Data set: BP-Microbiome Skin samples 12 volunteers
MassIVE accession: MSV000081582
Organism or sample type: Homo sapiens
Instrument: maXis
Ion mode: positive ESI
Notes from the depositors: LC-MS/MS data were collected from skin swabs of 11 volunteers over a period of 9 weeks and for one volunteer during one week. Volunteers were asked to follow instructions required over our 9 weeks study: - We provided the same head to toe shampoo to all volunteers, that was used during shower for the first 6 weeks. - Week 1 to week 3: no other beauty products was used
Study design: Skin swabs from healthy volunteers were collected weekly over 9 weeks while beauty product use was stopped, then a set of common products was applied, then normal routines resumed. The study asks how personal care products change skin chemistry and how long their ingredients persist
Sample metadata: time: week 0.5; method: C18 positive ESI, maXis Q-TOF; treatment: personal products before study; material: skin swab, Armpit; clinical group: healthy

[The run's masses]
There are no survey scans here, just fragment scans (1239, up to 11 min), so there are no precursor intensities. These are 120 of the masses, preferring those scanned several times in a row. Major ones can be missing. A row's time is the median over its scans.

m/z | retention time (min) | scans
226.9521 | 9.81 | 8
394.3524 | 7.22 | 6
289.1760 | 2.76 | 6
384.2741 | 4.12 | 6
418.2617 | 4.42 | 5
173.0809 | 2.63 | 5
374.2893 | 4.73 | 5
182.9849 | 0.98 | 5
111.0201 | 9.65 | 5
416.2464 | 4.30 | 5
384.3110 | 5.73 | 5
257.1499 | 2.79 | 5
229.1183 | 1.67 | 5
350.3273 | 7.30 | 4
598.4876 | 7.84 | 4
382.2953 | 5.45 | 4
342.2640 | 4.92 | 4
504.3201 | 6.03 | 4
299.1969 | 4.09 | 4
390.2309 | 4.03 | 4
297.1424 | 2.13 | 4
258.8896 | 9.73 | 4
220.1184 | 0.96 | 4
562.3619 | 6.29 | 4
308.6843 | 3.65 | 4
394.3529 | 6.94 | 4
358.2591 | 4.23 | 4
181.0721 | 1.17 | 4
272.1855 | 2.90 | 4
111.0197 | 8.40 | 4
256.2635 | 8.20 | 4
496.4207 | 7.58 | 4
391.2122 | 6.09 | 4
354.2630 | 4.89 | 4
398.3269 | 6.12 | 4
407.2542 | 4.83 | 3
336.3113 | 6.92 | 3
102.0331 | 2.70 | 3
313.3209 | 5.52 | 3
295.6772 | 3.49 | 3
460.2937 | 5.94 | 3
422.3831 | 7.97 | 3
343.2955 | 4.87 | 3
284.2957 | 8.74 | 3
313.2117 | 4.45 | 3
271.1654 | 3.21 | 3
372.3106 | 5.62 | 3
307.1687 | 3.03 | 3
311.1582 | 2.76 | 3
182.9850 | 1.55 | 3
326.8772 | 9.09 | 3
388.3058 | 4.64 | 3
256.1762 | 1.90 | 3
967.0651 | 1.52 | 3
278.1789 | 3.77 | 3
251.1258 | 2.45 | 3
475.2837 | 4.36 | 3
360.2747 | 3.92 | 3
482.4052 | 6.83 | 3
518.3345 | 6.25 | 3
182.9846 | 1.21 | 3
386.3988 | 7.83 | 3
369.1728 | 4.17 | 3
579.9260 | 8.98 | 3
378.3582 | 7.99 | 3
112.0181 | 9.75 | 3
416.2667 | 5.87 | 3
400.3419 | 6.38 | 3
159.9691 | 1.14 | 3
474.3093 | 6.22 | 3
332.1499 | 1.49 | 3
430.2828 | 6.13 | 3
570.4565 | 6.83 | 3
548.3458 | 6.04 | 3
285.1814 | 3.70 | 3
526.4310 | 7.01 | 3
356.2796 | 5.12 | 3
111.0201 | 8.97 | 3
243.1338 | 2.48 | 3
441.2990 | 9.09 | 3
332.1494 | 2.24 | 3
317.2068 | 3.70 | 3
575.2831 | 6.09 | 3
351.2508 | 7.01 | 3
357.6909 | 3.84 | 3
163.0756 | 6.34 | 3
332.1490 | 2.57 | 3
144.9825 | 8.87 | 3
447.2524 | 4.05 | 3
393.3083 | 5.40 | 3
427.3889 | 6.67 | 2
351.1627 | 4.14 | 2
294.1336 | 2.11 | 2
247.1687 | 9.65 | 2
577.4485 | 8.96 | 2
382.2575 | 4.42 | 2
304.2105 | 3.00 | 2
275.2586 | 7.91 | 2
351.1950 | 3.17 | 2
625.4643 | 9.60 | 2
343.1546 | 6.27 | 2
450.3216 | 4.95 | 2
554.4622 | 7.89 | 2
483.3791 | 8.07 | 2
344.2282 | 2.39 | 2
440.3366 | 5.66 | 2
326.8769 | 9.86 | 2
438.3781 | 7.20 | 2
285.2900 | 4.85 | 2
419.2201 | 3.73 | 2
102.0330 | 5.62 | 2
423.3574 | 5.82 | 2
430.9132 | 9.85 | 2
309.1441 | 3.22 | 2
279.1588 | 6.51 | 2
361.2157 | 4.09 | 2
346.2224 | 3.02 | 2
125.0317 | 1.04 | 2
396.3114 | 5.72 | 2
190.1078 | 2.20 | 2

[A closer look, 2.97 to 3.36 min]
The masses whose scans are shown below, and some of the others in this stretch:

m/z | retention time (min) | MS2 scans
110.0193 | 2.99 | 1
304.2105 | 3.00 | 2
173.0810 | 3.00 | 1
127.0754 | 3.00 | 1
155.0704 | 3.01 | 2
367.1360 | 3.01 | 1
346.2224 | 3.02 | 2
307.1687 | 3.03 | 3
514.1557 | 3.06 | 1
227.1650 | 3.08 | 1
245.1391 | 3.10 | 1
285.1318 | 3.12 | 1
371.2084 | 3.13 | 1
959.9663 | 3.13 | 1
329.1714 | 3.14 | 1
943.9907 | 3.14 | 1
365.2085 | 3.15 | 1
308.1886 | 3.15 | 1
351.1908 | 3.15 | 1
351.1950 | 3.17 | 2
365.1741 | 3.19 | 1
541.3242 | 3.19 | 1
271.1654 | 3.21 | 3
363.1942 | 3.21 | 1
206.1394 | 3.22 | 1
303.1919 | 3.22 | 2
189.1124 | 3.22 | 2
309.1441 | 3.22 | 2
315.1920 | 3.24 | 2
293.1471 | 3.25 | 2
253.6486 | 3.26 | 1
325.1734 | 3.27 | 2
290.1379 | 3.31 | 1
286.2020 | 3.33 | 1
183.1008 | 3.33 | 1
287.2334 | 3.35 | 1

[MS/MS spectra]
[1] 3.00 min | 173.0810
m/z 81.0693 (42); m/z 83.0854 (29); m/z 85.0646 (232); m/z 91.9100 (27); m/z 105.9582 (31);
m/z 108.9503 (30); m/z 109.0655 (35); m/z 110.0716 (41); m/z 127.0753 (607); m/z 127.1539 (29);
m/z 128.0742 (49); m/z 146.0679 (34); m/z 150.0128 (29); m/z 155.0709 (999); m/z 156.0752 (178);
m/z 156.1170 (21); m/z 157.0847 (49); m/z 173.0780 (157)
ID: Ion C8H13O4+, likely [M+H]+ of C8H12O4; structure open. Confidence 0.97.
Peaks:
- m/z 81.0693 C6H9+ (C2H4O4 lost)
- m/z 85.0646 C5H9O+ (C3H4O3 lost)
- m/z 127.0753 C7H11O2+ (CH2O2 lost)
- m/z 155.0709 C8H11O3+ (H2O lost)

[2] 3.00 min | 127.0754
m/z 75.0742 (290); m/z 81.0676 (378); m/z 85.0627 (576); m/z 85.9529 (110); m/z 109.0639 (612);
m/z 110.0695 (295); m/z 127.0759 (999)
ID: Composition C7H11O2+; not identified further.

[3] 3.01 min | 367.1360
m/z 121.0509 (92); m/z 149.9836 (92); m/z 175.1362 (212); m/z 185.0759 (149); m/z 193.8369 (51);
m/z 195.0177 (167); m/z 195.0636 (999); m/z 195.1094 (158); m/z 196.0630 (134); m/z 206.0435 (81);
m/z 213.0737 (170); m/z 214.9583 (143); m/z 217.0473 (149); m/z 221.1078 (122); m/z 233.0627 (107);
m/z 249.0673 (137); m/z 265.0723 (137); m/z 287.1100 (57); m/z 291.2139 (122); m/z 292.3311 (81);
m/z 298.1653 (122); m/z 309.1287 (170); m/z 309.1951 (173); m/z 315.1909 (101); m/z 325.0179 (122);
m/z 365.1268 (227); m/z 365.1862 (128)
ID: Comes out with scan 1, and together they fit one molecule, C8H12O4, as [M+H]+ there and [2M+Na]+ here. So this ion is probably C16H24NaO8+.

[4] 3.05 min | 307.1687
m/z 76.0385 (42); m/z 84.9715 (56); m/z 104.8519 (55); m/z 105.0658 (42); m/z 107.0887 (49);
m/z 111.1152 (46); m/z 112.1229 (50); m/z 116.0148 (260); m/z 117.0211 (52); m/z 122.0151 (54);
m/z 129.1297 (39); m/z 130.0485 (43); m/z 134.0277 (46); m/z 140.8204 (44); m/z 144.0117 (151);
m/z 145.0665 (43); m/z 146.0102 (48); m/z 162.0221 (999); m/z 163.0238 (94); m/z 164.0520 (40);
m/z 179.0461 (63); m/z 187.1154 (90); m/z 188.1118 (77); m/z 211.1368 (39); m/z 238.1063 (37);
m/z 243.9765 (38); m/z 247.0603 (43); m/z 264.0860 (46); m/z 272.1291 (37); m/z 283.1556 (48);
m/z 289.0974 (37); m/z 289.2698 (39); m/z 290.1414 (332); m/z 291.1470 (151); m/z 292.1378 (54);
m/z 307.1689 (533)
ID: Candidate ion formulas, none certain: C13H27N2O4S+ 0.63. If right, neutral C13H26N2O4S, [M+H]+. If C13H27N2O4S+: fragment formulas: 290.1414 C13H24NO4S+, 188.1118 C9H18NOS+, 187.1154 C10H19OS+, 162.0221 C5H8NO3S+, 144.0117 C5H6NO2S+, 134.0277 C4H8NO2S+, 130.0485 C5H8NO3+, 111.1152 C8H15+, 105.0658 C3H9N2O2+, 76.0385 C2H6NO2+. Precursor loses NH3 to 290.1414.

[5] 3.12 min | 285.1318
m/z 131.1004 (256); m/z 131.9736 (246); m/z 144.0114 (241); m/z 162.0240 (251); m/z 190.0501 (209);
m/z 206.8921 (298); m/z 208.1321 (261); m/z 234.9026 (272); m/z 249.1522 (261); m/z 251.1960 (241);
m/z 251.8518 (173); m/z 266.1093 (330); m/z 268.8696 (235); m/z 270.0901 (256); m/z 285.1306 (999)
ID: Ion formula probably C12H22NaO6+. Another ion of the same compound would help confirm this. Some main peaks are unassigned, so the spectrum may be mixed.

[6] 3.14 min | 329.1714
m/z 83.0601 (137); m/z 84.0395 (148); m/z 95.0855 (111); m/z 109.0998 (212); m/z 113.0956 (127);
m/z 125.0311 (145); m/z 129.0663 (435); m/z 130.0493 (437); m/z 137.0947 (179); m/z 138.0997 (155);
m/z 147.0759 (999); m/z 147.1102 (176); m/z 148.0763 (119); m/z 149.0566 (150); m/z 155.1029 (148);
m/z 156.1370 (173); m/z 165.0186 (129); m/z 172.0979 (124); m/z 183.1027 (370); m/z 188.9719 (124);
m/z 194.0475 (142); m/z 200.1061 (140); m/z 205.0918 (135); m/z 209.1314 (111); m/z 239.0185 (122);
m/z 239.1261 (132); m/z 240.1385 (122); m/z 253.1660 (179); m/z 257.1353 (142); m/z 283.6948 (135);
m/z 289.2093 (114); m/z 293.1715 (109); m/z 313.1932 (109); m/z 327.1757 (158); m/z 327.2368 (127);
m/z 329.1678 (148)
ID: Ion C15H25N2O6+, likely [M+H]+ of C15H24N2O6; structure open. Confidence 0.92. Class: Carboxylic acids and derivatives.
Peaks:
- m/z 83.0601 C4H7N2+
- m/z 95.0855 C7H11+
- m/z 109.0998 C8H13+
- m/z 113.0956 C7H13O+
- m/z 129.0663 C5H9N2O2+
- m/z 130.0493 C5H8NO3+ (C10H17NO3 lost)
- m/z 137.0947 C9H13O+ (C6H12N2O5 lost)
- m/z 147.0759 C5H11N2O3+ (C10H14O3 lost)
- m/z 149.0566 C4H9N2O4+ (C11H16O2 lost)
- m/z 156.1370 C9H18NO+ (C6H7NO5 lost)
- m/z 165.0186 C8H5O4+
- m/z 172.0979 C8H14NO3+ (C7H11NO3 lost)
- m/z 183.1027 C10H15O3+ (C5H10N2O3 lost)
- m/z 200.1061 C13H14NO+
- m/z 239.1261 C13H19O4+ (C2H6N2O2 lost)
- m/z 329.1678 precursor

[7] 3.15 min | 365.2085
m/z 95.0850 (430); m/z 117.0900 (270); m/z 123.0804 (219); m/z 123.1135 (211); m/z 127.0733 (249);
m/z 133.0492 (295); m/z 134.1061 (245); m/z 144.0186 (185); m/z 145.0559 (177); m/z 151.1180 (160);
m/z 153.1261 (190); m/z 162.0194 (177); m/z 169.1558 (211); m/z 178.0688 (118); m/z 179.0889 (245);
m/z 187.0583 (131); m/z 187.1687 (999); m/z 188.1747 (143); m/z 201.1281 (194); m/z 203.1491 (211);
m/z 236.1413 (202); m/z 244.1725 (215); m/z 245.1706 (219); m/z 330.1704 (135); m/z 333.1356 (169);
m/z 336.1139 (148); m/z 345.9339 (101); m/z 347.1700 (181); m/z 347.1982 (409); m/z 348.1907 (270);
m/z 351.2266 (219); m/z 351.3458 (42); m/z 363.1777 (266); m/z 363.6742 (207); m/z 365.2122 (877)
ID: Precursor loses H2O to 347.1982, H2O + NH3 to 330.1704.

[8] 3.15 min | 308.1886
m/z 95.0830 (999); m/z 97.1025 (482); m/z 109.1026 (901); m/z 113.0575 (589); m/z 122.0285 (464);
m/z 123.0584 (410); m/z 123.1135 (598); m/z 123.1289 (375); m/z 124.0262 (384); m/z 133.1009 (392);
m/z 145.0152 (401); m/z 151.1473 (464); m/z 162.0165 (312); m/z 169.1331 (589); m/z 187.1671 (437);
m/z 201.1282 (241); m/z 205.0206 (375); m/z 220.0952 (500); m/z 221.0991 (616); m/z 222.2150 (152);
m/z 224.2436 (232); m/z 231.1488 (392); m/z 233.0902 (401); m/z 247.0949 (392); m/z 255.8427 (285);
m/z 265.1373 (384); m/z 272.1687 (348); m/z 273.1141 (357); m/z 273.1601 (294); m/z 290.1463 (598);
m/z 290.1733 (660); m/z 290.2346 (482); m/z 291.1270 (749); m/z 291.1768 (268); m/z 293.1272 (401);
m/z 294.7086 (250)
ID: Precursor loses 2 H2O to 272.1687. Low-mass fragments fit 97.1025 C7H13+.

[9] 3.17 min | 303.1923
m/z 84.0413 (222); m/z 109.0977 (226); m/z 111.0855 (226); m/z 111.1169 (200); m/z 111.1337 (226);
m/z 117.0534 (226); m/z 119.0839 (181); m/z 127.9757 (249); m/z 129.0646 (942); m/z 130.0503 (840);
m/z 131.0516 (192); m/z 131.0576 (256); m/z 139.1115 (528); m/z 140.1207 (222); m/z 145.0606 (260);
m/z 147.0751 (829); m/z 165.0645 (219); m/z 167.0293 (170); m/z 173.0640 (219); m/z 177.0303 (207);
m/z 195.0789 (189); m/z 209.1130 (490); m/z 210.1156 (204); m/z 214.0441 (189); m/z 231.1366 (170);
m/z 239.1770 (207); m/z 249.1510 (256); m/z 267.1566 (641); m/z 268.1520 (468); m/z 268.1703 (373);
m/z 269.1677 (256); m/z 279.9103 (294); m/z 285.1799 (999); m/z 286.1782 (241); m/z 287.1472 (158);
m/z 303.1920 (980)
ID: Composition C14H27N2O5+; not identified further. Confidence 0.97.
Peaks:
- m/z 111.1169 C8H15+ (C6H12N2O5 lost)
- m/z 117.0534 C5H9O3+ (C9H18N2O2 lost)
- m/z 129.0646 C5H9N2O2+ (C9H18O3 lost)
- m/z 130.0503 C5H8NO3+ (C9H19NO2 lost)
- m/z 139.1115 C9H15O+ (C5H12N2O4 lost)
- m/z 145.0606 C5H9N2O3+ (C9H18O2 lost)
- m/z 147.0751 C5H11N2O3+ (C9H16O2 lost)
- m/z 165.0645 C8H9N2O2+
- m/z 209.1130 C7H17N2O5+ (C7H10 lost)
- m/z 239.1770 C13H23N2O2+ (CH2O2 + H2O lost)
- m/z 268.1520 C14H22NO4+ (H2O + NH3 lost)
- m/z 285.1799 C14H25N2O4+ (H2O lost)
- m/z 303.1920 precursor
Ranked candidates for C14H26N2O5 [M+H]+:
- 8% CCCCCC(C)(O)CC(=O)NC(CCC(N)=O)C(=O)O
- 5% 3-hydroxynonanoyl glutamine, CCCCCCC(O)CC(=O)NC(CCC(N)=O)C(=O)O (in silico)
- 87% something else

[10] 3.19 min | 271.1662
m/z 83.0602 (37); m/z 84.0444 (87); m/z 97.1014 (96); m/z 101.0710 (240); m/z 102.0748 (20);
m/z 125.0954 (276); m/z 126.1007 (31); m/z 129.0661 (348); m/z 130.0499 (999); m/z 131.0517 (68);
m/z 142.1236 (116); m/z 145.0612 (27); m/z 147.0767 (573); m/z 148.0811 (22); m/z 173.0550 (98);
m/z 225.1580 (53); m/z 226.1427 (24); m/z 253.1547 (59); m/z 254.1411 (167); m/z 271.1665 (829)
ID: [M+H]+ of FA 8:1 amide of glutamine, C13H22N2O4; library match, given at the level the spectrum supports. The chain is known only by its carbons and double bonds. Class: N-acyl amide.
Peaks:
- m/z 83.0602 C4H7N2+ (C9H16O4 lost)
- m/z 84.0444 C4H6NO+ (C9H17NO3 lost)
- m/z 97.1014 C7H13+ (C6H10N2O4 lost)
- m/z 101.0710 C4H9N2O+ (C9H14O3 lost)
- m/z 125.0954 C8H13O+ (C5H10N2O3 lost)
- m/z 129.0661 C5H9N2O2+ (C8H14O2 lost)
- m/z 130.0499 C5H8NO3+ (C8H15NO lost)
- m/z 142.1236 C8H16NO+ (C5H7NO3 lost)
- m/z 147.0767 C5H11N2O3+ (C8H12O lost)
- m/z 225.1580 C12H21N2O2+ (CH2O2 lost)
- m/z 226.1427 C12H20NO3+ (CH3NO lost)
- m/z 253.1547 C13H21N2O3+ (H2O lost)
- m/z 271.1665 precursor

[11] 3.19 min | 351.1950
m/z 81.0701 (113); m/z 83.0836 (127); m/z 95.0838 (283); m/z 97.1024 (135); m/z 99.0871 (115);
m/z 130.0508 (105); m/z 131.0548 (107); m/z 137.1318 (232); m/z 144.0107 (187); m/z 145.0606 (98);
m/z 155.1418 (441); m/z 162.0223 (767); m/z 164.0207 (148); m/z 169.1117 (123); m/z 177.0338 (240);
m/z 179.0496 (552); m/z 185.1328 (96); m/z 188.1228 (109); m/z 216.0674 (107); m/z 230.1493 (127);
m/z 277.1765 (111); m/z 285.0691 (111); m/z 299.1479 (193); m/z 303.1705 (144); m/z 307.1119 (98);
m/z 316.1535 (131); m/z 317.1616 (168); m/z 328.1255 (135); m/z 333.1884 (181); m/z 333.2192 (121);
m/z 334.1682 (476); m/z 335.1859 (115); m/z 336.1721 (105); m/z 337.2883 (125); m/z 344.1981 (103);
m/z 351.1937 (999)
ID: Precursor loses NH3 to 334.1682. Low-mass fragments fit 97.1024 C7H13+, 81.0701 C6H9+.

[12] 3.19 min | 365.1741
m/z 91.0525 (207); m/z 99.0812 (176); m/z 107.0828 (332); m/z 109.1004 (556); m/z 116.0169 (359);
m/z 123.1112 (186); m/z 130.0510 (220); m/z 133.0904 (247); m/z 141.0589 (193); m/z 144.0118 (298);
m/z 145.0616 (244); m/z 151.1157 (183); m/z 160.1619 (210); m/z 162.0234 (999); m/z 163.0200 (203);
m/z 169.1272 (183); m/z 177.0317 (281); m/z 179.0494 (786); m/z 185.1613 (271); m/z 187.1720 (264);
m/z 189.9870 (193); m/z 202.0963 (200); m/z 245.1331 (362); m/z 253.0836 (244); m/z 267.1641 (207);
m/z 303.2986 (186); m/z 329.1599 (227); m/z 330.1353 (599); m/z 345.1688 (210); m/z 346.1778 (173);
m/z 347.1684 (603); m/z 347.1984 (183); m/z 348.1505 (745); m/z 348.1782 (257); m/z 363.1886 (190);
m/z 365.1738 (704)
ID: Precursor loses HF to 345.1688, H2O + NH3 to 330.1353.

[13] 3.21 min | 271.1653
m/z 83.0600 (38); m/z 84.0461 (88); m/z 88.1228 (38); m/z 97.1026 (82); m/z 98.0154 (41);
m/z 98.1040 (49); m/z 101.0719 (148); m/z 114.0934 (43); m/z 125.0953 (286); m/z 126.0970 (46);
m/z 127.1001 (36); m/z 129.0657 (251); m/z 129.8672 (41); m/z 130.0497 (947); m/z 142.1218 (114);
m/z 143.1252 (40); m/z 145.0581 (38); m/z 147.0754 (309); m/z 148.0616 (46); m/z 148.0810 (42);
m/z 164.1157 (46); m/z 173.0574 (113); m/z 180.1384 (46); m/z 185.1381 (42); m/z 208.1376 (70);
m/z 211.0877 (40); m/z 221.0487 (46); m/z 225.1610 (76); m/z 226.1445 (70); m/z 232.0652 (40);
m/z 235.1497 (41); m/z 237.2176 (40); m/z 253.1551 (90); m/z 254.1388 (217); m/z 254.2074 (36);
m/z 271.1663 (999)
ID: A weak lead: FA 8:1 amide of glutamine, C13H22N2O4, [M+H]+. Confidence 0.62.
Peaks:
- m/z 101.0719 C4H9N2O+ (C9H14O3 lost)
- m/z 125.0953 C8H13O+ (C5H10N2O3 lost)
- m/z 129.0657 C5H9N2O2+ (C8H14O2 lost)
- m/z 130.0497 C5H8NO3+ (C8H15NO lost)
- m/z 142.1218 C8H16NO+ (C5H7NO3 lost)
- m/z 147.0754 C5H11N2O3+ (C8H12O lost)
- m/z 148.0616 C5H10NO4+ (C8H13N lost)
- m/z 180.1384 C11H18NO+ (C2H5NO3 lost)
- m/z 225.1610 C12H21N2O2+ (CH2O2 lost)
- m/z 226.1445 C12H20NO3+ (CH3NO lost)
- m/z 253.1551 C13H21N2O3+ (H2O lost)
- m/z 254.1388 C13H20NO4+ (NH3 lost)
- m/z 271.1663 precursor

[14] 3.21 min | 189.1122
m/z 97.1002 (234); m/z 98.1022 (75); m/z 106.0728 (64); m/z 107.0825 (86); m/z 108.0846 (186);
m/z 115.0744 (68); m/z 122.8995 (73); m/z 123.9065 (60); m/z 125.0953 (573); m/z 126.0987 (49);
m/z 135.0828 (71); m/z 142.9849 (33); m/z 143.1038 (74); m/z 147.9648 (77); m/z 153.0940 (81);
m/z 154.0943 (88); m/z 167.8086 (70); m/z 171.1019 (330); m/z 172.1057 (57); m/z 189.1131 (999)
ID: [M+H]+ of C9H16O4; best candidate, uncertain: Azelaic acid, O=C(O)CCCCCCCC(=O)O. Confidence 0.66. Class: Fatty Acyls.
Peaks:
- m/z 97.1002 C7H13+ (C2H4O4 lost)
- m/z 115.0744 C6H11O2+ (C3H6O2 lost)
- m/z 125.0953 C8H13O+ (CH2O2 + H2O lost)
- m/z 171.1019 C9H15O3+ (H2O lost)
- m/z 189.1131 precursor
Ranked candidates for C9H16O4 [M+H]+:
- 66% Azelaic acid, O=C(O)CCCCCCCC(=O)O
- 34% something else

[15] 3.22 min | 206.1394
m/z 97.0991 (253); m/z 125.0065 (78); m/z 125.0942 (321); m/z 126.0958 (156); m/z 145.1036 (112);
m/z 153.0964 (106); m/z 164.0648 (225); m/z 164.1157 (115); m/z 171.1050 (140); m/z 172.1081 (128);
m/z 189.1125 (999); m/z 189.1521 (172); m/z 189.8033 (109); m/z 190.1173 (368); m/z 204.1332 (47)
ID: Elutes with scan 14, and the two masses fit one molecule, C9H16O4, as [M+H]+ there and [M+NH4]+ here. That would make the ion C9H20NO4+.

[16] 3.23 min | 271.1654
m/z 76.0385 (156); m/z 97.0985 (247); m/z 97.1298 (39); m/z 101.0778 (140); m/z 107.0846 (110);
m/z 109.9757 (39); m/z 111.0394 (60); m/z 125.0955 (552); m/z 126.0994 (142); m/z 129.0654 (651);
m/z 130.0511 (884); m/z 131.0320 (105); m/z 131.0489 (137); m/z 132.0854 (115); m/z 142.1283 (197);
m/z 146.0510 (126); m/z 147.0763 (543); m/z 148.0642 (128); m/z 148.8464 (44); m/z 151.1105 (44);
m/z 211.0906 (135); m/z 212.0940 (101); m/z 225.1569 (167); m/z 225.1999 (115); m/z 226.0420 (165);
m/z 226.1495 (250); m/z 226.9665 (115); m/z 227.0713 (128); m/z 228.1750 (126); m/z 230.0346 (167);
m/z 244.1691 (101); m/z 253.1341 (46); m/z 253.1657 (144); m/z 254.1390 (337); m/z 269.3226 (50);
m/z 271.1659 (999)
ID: Composition C13H23N2O4+; not identified further. Confidence 0.99. Class: Carboxylic acids and derivatives.
Peaks:
- m/z 76.0385 C2H6NO2+ (C11H17NO2 lost)
- m/z 107.0846 C8H11+ (C5H12N2O4 lost)
- m/z 125.0955 C8H13O+ (C5H10N2O3 lost)
- m/z 129.0654 C5H9N2O2+ (C8H14O2 lost)
- m/z 130.0511 C5H8NO3+ (C8H15NO lost)
- m/z 131.0489 C9H7O+
- m/z 147.0763 C5H11N2O3+ (C8H12O lost)
- m/z 151.1105 C10H15O+ (C3H8N2O3 lost)
- m/z 254.1390 C13H20NO4+ (NH3 lost)
- m/z 271.1659 precursor

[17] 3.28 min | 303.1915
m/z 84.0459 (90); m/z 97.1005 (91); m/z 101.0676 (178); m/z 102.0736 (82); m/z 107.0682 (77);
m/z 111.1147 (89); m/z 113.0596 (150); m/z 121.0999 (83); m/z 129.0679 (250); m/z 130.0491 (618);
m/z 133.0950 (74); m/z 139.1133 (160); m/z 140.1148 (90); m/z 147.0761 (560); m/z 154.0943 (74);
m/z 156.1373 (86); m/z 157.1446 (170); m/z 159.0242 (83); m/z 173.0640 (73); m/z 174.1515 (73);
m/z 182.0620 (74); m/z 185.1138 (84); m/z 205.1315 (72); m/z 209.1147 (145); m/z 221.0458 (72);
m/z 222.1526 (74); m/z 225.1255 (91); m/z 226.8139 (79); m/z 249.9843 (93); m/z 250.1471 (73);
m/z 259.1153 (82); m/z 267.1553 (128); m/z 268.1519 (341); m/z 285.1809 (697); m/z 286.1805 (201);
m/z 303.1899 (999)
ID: Ion C14H27N2O5+, likely [M+H]+ of C14H26N2O5; structure open. Confidence 0.95. Class: Carboxylic acids and derivatives.
Peaks:
- m/z 97.1005 C7H13+
- m/z 113.0596 C6H9O2+ (C8H18N2O3 lost)
- m/z 121.0999 C9H13+ (C5H14N2O5 lost)
- m/z 130.0491 C5H8NO3+ (C9H19NO2 lost)
- m/z 147.0761 C5H11N2O3+ (C9H16O2 lost)
- m/z 156.1373 C9H18NO+ (C5H9NO4 lost)
- m/z 209.1147 C7H17N2O5+ (C7H10 lost)
- m/z 268.1519 C14H22NO4+ (H2O + NH3 lost)
- m/z 285.1809 C14H25N2O4+ (H2O lost)
- m/z 303.1899 precursor

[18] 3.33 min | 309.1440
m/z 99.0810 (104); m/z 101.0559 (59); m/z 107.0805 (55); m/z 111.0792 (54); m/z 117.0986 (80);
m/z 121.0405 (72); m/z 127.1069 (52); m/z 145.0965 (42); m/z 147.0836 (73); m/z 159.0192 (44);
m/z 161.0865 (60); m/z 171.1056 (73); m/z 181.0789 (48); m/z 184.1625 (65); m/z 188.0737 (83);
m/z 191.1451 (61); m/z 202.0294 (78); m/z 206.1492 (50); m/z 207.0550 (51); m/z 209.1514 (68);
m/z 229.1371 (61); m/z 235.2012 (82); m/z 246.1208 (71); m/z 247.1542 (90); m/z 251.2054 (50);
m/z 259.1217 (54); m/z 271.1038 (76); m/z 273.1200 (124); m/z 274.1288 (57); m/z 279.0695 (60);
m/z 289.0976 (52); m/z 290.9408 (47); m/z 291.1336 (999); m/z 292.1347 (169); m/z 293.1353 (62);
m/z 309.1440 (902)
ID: Ion C15H21N2O5+, likely [M+H]+ of C15H20N2O5; structure open. A better scan would help confirm this. Confidence 0.78.
Peaks:
- m/z 99.0810 C6H11O+
- m/z 107.0805 C3H11N2O2+
- m/z 111.0792 C7H11O+ (C8H10N2O4 lost)
- m/z 121.0405 C6H5N2O+ (C9H16O4 lost)
- m/z 145.0965 C6H13N2O2+ (C9H8O3 lost)
- m/z 207.0550 C13H7N2O+
- m/z 291.1336 C15H19N2O4+ (H2O lost)
- m/z 309.1440 precursor

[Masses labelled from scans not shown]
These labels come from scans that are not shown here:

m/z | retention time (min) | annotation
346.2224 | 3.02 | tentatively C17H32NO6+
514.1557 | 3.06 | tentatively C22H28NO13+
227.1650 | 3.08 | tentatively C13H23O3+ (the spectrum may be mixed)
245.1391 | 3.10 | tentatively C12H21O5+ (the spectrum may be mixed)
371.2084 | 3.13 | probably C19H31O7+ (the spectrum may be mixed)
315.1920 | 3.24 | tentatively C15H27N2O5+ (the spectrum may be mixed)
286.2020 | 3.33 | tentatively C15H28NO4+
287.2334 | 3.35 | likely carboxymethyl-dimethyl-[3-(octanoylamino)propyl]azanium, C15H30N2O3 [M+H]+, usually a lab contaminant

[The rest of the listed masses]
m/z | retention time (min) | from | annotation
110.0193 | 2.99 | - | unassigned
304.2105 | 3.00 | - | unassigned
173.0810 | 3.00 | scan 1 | probably C8H12O4 [M+H]+
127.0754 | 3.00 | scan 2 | probably C7H11O2+
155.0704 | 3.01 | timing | probably [M+H-H2O]+ of the molecule that gives 173.0810 (C8H12O4)
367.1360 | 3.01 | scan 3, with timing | probably [2M+Na]+ of the molecule that gives 173.0810 (C8H12O4)
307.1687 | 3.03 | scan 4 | unassigned
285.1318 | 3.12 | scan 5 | tentatively C12H22NaO6+ (the spectrum may be mixed)
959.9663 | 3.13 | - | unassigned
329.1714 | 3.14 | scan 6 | probably C15H24N2O6 [M+H]+
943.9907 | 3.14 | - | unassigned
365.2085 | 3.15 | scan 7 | unassigned
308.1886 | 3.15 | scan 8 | unassigned
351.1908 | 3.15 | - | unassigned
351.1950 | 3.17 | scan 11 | unassigned
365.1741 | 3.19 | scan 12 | unassigned
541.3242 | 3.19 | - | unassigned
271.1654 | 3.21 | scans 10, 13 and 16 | putatively FA 8:1 amide of glutamine, C13H22N2O4 [M+H]+
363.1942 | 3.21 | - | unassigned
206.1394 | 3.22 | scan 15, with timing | probably [M+NH4]+ of the molecule that gives 189.1124 (tentatively Azelaic acid)
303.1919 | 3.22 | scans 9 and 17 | probably C14H26N2O5 [M+H]+
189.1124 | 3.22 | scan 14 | tentatively Azelaic acid, C9H16O4 [M+H]+
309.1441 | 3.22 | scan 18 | probably C15H20N2O5 [M+H]+
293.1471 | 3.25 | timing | probably [M+Na]+ of the molecule that gives 271.1654 (putatively FA 8:1 amide of glutamine)
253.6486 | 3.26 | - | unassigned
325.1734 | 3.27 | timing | probably [M+Na]+ of the molecule that gives 303.1919 (C14H26N2O5)
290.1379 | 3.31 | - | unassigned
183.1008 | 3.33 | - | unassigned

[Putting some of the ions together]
- At 3.00 min, 3 masses probably come from one molecule, C8H12O4: 173.0810 [M+H]+, 155.0704 [M+H-H2O]+ and 367.1360 [2M+Na]+.
- At 3.21 min, 2 masses probably come from one molecule, putatively FA 8:1 amide of glutamine (C13H22N2O4): 271.1654 [M+H]+ and 293.1471 [M+Na]+.
- At 3.22 min, 2 masses probably come from one molecule, C14H26N2O5: 303.1919 [M+H]+ and 325.1734 [M+Na]+.
- At 3.22 min, 2 masses probably come from one molecule, tentatively Azelaic acid (C9H16O4): 189.1124 [M+H]+ and 206.1394 [M+NH4]+.